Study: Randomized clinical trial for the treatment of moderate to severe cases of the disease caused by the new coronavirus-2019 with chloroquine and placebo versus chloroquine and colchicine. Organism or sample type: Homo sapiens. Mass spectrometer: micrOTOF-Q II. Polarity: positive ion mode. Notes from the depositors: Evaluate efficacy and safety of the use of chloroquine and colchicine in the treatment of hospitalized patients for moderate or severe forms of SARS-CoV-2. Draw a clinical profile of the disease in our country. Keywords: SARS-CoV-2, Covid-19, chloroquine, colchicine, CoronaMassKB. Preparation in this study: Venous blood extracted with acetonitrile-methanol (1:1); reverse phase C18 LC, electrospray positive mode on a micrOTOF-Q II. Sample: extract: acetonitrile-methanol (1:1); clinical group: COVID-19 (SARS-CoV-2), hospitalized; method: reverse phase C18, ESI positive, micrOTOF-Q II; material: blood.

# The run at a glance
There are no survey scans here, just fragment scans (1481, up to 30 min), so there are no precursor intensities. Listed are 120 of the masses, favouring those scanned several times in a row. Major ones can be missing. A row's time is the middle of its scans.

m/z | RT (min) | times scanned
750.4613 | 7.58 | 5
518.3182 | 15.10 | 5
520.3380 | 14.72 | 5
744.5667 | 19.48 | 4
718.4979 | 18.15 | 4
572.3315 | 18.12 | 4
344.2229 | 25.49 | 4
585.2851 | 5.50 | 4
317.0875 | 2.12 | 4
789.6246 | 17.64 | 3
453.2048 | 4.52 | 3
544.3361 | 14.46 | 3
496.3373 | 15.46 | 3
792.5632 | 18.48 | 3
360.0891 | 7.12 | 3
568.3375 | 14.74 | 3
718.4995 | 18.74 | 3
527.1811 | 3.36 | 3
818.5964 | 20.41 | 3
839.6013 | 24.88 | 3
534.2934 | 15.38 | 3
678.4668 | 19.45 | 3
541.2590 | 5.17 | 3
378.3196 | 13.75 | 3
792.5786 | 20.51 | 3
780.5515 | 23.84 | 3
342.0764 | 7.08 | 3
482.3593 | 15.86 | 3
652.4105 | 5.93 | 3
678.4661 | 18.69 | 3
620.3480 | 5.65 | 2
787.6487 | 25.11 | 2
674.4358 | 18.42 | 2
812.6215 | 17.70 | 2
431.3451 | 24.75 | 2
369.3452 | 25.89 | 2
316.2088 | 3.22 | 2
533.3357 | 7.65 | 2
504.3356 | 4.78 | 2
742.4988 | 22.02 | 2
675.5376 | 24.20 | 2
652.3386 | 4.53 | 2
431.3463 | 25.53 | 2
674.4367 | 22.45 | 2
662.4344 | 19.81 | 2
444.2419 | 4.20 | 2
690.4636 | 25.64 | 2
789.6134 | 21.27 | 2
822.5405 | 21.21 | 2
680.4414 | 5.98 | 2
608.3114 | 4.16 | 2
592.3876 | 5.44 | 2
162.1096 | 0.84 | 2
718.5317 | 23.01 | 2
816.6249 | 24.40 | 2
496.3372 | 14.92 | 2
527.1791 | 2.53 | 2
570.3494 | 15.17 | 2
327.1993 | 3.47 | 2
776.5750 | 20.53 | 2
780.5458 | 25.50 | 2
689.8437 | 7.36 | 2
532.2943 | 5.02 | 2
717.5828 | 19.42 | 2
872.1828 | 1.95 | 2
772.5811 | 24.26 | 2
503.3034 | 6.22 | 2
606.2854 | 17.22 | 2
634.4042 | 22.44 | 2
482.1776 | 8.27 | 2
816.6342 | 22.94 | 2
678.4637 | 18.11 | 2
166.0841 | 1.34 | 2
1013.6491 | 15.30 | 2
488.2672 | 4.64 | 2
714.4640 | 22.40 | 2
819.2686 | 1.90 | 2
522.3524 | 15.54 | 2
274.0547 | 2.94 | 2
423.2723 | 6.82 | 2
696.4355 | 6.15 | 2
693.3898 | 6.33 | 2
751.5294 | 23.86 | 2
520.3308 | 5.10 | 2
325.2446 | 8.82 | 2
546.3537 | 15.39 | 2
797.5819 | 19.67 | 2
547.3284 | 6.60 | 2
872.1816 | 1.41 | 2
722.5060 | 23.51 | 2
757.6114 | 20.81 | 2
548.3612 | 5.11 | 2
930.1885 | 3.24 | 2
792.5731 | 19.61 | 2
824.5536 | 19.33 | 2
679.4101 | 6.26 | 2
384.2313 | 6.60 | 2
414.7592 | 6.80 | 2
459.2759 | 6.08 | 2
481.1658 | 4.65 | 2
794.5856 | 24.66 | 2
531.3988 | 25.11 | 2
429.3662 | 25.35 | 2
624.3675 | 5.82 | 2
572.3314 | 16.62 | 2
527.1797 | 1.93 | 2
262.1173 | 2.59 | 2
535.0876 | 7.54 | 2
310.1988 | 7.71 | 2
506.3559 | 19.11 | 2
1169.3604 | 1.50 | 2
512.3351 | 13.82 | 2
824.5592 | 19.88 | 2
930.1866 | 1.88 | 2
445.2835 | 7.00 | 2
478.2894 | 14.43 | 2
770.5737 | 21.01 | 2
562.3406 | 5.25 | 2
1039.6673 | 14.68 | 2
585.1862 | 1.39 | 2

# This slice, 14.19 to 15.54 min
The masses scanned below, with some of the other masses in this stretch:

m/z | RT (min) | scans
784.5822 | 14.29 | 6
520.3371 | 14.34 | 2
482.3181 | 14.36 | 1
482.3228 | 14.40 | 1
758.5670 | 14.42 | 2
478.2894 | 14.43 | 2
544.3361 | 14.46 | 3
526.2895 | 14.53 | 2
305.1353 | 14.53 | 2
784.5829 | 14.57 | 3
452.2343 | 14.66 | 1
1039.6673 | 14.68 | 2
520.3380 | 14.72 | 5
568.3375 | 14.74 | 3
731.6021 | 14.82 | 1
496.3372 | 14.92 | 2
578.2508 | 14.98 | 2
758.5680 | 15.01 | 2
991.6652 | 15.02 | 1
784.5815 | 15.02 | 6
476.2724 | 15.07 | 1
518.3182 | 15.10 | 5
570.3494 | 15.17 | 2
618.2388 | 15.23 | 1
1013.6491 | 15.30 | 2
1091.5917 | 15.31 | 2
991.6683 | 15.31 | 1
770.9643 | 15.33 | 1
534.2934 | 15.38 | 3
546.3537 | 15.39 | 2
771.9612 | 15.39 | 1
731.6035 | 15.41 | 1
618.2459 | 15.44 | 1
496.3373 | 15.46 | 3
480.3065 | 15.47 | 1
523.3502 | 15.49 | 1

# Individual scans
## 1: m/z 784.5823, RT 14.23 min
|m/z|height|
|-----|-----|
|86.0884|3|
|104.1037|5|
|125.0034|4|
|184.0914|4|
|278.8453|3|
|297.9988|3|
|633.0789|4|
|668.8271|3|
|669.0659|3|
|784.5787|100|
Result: Tentative composition C44H83NO8P+.

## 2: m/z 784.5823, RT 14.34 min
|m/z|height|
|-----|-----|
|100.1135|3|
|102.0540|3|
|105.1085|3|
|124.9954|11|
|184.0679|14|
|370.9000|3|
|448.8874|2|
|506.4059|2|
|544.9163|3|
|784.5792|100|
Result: Tentative composition C44H83NO8P+.

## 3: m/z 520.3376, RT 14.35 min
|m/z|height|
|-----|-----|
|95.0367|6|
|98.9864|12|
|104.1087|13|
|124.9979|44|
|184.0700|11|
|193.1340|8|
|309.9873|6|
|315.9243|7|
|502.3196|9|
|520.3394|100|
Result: Tentatively the lipid LPC 18:2 (C26H50NO7P, [M+H]+).
Peak formulas, by exact mass: m/z 124.9979 C2H6O4P+ | m/z 520.3394 C26H51NO7P+ (precursor)

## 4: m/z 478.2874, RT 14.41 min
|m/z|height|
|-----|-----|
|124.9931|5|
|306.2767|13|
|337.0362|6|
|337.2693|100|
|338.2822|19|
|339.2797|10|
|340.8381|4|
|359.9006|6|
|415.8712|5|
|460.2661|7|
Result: Tentatively the lipid LPE 18:2 (C23H44NO7P, [M+H]+).
Peak formulas, by exact mass: m/z 306.2767 C20H36NO+ | m/z 337.2693 C21H37O3+ | m/z 338.2822 C17H41NO3P+

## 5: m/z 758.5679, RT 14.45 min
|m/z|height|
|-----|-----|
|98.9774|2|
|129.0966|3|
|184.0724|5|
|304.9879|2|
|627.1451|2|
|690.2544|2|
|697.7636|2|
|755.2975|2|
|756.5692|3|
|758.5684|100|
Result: Lipid: PC 34:2 (C42H80NO8P, [M+H]+).
Peak formulas, by exact mass: m/z 184.0724 C5H15NO4P+ | m/z 758.5684 C42H81NO8P+ (precursor)

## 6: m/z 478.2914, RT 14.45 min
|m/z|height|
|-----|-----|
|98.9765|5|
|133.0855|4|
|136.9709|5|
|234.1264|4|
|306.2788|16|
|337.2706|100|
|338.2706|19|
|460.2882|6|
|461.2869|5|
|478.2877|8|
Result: [M+H]+ of LPE 18:2, C23H44NO7P (rule-based lipid annotation).
Peak formulas, by exact mass: m/z 133.0855 C6H13O3+ | m/z 306.2788 C20H36NO+ | m/z 337.2706 C21H37O3+ | m/z 338.2706 C20H36NO3+ | m/z 478.2877 C23H45NO7P+ (precursor)

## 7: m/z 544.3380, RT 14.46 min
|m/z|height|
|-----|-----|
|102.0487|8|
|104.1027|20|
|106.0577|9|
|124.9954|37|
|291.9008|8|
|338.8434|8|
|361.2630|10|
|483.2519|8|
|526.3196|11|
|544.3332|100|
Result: Tentative composition C28H51NO7P+.

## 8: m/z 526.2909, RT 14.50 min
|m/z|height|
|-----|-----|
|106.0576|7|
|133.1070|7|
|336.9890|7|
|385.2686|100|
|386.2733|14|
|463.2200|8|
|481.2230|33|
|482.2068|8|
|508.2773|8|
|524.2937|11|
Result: Fragments are those of a lysophosphatidylethanolamine. Mass fits LPE 22:6, C27H44NO7P, as [M+H]+.
Peak formulas, by exact mass: m/z 463.2200 C25H36O6P+ | m/z 508.2773 C27H43NO6P+

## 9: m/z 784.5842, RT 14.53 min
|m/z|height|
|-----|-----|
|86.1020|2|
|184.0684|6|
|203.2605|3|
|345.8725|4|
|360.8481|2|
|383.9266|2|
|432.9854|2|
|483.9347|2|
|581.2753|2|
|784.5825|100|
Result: Tentative composition C44H83NO8P+.

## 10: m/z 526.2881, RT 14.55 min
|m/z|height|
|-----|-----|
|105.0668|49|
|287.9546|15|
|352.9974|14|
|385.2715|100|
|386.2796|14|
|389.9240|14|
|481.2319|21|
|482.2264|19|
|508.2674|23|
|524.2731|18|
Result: Level 3: LPE 22:6 | C27H44NO7P | [M+H]+. The chain is known only by its carbons and double bonds.
Peak formulas, by exact mass: m/z 385.2715 C25H37O3+ | m/z 386.2796 C21H41NO3P+ | m/z 481.2319 C25H38O7P+ | m/z 482.2264 C24H37NO7P+

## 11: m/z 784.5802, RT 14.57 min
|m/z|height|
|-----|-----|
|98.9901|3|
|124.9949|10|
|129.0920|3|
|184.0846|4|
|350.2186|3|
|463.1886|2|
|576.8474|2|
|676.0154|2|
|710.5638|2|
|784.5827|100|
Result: Tentative composition C44H83NO8P+.

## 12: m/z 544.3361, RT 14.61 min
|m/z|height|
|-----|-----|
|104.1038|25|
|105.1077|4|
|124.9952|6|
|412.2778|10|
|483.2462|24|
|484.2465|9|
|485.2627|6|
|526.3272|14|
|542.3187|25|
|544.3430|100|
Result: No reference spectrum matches. No confident formula. Neutral losses: H2O to 526.3272, C3H9N to 485.2627.

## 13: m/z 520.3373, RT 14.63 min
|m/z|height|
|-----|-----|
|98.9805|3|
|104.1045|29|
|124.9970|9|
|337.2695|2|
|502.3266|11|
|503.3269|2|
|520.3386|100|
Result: Composition C26H51NO7P+; not identified further.

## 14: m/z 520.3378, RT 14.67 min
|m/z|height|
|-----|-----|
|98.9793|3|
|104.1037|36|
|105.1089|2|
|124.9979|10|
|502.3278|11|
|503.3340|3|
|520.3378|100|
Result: Composition C26H51NO7P+; not identified further.

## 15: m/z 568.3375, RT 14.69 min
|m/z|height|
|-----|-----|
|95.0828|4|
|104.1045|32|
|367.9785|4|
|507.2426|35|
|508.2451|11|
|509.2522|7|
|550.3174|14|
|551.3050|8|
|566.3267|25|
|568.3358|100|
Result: Tentative composition C30H51NO7P+.

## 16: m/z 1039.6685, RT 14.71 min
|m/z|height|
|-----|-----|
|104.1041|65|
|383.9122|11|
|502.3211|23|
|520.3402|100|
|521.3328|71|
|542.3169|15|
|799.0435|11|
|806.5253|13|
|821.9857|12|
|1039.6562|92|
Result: Tentative composition C52H101N2O14P2+. This scan alone may not settle the call. Much of the strong signal is not assigned to this ion.

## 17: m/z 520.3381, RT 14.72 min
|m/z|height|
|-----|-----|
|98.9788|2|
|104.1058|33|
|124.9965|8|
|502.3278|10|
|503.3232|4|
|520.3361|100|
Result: Tentatively the lipid LPC 18:2 (C26H50NO7P, [M+H]+).
Peak formulas, by exact mass: m/z 104.1058 C5H14NO+ | m/z 502.3278 C26H49NO6P+ | m/z 520.3361 C26H51NO7P+ (precursor)

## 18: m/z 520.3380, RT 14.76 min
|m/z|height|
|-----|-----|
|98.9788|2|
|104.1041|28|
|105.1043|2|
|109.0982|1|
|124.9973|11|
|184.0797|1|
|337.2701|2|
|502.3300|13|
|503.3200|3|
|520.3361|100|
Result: Composition C26H51NO7P+; not identified further.

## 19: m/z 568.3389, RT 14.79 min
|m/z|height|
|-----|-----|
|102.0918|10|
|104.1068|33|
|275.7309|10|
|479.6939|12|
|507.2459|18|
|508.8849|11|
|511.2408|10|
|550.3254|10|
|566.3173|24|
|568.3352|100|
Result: Tentative composition C30H51NO7P+. This scan alone may not settle the call.

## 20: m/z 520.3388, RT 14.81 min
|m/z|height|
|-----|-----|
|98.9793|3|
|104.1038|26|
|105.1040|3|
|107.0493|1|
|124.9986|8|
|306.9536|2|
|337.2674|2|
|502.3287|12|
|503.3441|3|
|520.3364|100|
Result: Composition C26H51NO7P+; not identified further.

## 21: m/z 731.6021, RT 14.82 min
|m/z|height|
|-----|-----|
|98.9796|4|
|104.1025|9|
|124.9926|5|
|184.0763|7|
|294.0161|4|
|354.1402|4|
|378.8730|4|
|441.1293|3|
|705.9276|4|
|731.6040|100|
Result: Tentative composition C41H84N2O6P+.

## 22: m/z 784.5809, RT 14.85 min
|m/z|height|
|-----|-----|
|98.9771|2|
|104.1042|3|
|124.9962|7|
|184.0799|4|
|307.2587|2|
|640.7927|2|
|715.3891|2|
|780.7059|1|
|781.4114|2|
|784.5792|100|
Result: Tentative composition C44H83NO8P+.

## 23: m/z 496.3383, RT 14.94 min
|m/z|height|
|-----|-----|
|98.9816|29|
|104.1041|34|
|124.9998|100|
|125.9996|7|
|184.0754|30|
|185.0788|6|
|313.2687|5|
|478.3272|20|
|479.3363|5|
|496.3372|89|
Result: Composition C24H51NO7P+; not identified further. Likely class: Glycerophospholipids.
Peak formulas, by exact mass: m/z 124.9998 C2H6O4P+ | m/z 184.0754 C12H10NO+ | m/z 478.3272 C24H49NO6P+ | m/z 496.3372 C24H51NO7P+ (precursor)

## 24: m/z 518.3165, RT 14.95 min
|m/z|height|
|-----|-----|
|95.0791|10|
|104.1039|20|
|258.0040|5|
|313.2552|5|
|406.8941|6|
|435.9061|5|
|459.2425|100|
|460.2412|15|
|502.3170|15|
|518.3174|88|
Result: Probably LPC 16:0, C24H50NO7P, as [M+Na]+.
Peak formulas, by exact mass: m/z 459.2425 C21H41NaO7P+ | m/z 460.2412 C20H40NNaO7P+ | m/z 518.3174 C24H50NNaO7P+ (precursor)

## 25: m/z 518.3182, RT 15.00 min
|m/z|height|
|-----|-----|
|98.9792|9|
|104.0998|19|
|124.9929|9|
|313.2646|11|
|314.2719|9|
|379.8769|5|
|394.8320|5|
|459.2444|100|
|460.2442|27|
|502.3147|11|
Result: Probably LPC 16:0, C24H50NO7P, as [M+Na]+. This scan alone may not settle the call.
Peak formulas, by exact mass: m/z 459.2444 C21H41NaO7P+ | m/z 460.2442 C20H40NNaO7P+

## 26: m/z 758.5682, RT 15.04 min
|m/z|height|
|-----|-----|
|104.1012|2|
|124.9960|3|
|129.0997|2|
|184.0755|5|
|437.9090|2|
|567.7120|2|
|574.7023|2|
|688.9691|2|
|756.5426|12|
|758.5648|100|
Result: Tentative composition C42H81NO8P+.

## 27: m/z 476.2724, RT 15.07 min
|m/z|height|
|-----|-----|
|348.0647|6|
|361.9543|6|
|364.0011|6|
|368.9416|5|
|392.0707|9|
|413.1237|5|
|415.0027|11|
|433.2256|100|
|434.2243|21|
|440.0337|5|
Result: Tentative composition C21H44NNaO7P+. Much of the strong signal is not assigned to this ion.

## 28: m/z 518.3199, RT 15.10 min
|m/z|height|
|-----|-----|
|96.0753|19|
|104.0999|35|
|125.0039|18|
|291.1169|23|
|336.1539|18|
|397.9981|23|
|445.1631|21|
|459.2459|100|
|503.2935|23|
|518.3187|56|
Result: Tentatively the lipid LPC 16:0 (C24H50NO7P, [M+Na]+).

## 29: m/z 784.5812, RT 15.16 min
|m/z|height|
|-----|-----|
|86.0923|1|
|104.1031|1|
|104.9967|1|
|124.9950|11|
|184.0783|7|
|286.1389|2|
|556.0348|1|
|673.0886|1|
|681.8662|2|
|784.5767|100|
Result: Tentative composition C44H83NO8P+.

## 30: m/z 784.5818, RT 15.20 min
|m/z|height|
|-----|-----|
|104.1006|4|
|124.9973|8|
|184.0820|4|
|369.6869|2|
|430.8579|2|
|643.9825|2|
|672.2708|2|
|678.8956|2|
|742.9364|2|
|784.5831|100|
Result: Tentative composition C44H83NO8P+.

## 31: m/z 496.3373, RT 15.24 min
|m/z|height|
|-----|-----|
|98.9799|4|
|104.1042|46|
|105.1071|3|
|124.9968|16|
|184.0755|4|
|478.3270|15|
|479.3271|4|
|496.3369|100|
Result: Composition C24H51NO7P+; not identified further.

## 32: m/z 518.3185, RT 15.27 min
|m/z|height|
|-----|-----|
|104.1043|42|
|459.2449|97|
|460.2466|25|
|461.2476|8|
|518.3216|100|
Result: Probably LPC 16:0, C24H50NO7P, as [M+Na]+.
Peak formulas, by exact mass: m/z 459.2449 C21H41NaO7P+ | m/z 518.3216 C24H50NNaO7P+ (precursor)

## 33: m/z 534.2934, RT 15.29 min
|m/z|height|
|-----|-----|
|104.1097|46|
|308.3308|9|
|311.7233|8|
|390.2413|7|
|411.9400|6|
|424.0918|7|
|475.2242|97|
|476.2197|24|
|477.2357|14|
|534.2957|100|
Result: Tentatively the lipid LPC 16:0 (C24H50NO7P, [M+K]+). This ion alone may not settle the call.
Peak formulas, by exact mass: m/z 308.3308 C21H42N+ | m/z 475.2242 C21H41KO7P+ | m/z 476.2197 C20H40KNO7P+ | m/z 477.2357 C21H43KO7P+ | m/z 534.2957 C24H50KNO7P+ (precursor)

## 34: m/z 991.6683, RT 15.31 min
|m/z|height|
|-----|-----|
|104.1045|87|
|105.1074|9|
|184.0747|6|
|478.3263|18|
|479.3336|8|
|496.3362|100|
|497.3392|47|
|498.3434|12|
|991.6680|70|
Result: Comes out with scan 33, and together they fit one molecule, C24H50NO7P, as [M+K]+ there and [2M+H]+ here. That would make the ion C48H101N2O14P2+.
Peak formulas, by exact mass: m/z 184.0747 C12H10NO+ | m/z 991.6680 C48H101N2O14P2+ (precursor)

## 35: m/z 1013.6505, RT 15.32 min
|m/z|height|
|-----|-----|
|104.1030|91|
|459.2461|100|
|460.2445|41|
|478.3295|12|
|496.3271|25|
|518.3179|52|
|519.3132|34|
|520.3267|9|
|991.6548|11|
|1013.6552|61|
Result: Comes out with scan 33, and together they fit one molecule, C24H50NO7P, as [M+K]+ there and [2M+Na]+ here. Probably LPC 16:0, C24H50NO7P, as [2M+Na]+. This ion alone may not settle the call.

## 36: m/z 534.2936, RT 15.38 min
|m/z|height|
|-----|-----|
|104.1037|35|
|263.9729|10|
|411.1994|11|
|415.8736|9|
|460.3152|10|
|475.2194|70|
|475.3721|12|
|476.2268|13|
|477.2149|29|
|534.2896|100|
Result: Elutes with scan 35, and the two masses fit one molecule, C24H50NO7P, as [2M+Na]+ there and [M+K]+ here. That would make the ion C24H50KNO7P+.

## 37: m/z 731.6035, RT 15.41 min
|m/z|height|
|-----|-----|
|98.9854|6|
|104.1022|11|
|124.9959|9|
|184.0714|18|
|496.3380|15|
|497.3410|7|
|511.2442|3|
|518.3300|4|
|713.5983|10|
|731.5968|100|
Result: Level 3: SM 36:1;O2 | C41H83N2O6P | [M+H]+.
Peak formulas, by exact mass: m/z 98.9854 H4O4P+ | m/z 184.0714 C5H15NO4P+ | m/z 713.5983 C41H82N2O5P+ | m/z 731.5968 C41H84N2O6P+ (precursor)

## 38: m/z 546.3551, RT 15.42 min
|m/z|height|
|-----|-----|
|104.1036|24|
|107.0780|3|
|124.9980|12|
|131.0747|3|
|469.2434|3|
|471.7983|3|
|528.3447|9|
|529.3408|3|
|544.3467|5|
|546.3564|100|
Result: Tentative composition C28H53NO7P+.

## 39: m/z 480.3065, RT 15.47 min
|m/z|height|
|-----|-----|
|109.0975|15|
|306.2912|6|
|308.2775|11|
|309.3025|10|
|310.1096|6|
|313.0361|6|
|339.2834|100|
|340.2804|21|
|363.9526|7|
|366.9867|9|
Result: Probably LPE 18:1, C23H46NO7P, as [M+H]+.
Peak formulas, by exact mass: m/z 340.2804 C20H38NO3+

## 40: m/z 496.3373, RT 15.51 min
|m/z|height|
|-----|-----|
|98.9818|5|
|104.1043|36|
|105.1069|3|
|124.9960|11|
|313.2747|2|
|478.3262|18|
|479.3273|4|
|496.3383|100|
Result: Composition C24H51NO7P+; not identified further.

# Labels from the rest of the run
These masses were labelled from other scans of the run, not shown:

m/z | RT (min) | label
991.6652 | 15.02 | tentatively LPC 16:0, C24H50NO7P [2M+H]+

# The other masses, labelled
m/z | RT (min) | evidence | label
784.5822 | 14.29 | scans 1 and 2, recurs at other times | tentatively C44H83NO8P+ (perhaps background, or a peak's tail)
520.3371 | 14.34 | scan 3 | tentatively LPC 18:2, C26H50NO7P [M+H]+
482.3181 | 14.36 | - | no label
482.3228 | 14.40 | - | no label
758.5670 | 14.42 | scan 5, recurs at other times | PC 34:2, C42H80NO8P [M+H]+ (perhaps background, or a peak's tail)
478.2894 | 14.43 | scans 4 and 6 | LPE 18:2, C23H44NO7P [M+H]+
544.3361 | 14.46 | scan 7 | tentatively C28H51NO7P+
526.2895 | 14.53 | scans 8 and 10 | LPE 22:6, C27H44NO7P [M+H]+
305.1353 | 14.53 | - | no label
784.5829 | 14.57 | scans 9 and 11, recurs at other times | tentatively C44H83NO8P+ (perhaps background, or a peak's tail)
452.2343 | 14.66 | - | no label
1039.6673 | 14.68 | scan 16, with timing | probably [2M+H]+ of the molecule that gives 520.3380 (tentatively LPC 18:2)
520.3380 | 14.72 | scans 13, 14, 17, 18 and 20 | tentatively LPC 18:2, C26H50NO7P [M+H]+
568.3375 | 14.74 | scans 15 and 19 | tentatively C30H51NO7P+
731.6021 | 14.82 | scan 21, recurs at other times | tentatively C41H84N2O6P+ (perhaps background, or a peak's tail)
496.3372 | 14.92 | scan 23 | C24H51NO7P+
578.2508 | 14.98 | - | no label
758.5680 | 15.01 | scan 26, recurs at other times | tentatively C42H81NO8P+ (perhaps background, or a peak's tail)
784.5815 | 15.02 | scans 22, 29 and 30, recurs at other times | tentatively C44H83NO8P+ (perhaps background, or a peak's tail)
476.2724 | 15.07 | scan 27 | tentatively C21H44NNaO7P+ (the spectrum may be mixed)
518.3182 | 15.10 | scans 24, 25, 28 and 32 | likely LPC 16:0, C24H50NO7P [M+Na]+
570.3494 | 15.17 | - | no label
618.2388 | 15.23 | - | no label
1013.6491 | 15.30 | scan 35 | likely LPC 16:0, C24H50NO7P [2M+Na]+
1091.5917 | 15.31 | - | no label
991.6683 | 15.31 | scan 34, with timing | probably [2M+H]+ of the molecule that gives 1013.6491 (likely LPC 16:0)
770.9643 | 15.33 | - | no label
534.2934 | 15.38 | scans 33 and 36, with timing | probably [M+K]+ of the molecule that gives 1013.6491 (likely LPC 16:0)
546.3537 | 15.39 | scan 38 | tentatively C28H53NO7P+
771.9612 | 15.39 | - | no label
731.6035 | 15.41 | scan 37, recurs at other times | SM 36:1;O2, C41H83N2O6P [M+H]+ (perhaps background, or a peak's tail)
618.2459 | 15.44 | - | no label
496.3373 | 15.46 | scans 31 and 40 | probably C24H51NO7P+
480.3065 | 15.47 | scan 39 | likely LPE 18:1, C23H46NO7P [M+H]+
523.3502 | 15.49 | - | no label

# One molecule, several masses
- At 14.72 min, 2 masses probably come from one molecule, tentatively LPC 18:2 (C26H50NO7P): 520.3380 [M+H]+ and 1039.6673 [2M+H]+.
- At 15.30 min, 3 masses probably come from one molecule, likely LPC 16:0 (C24H50NO7P): 1013.6491 [2M+Na]+, 534.2934 [M+K]+ and 991.6683 [2M+H]+.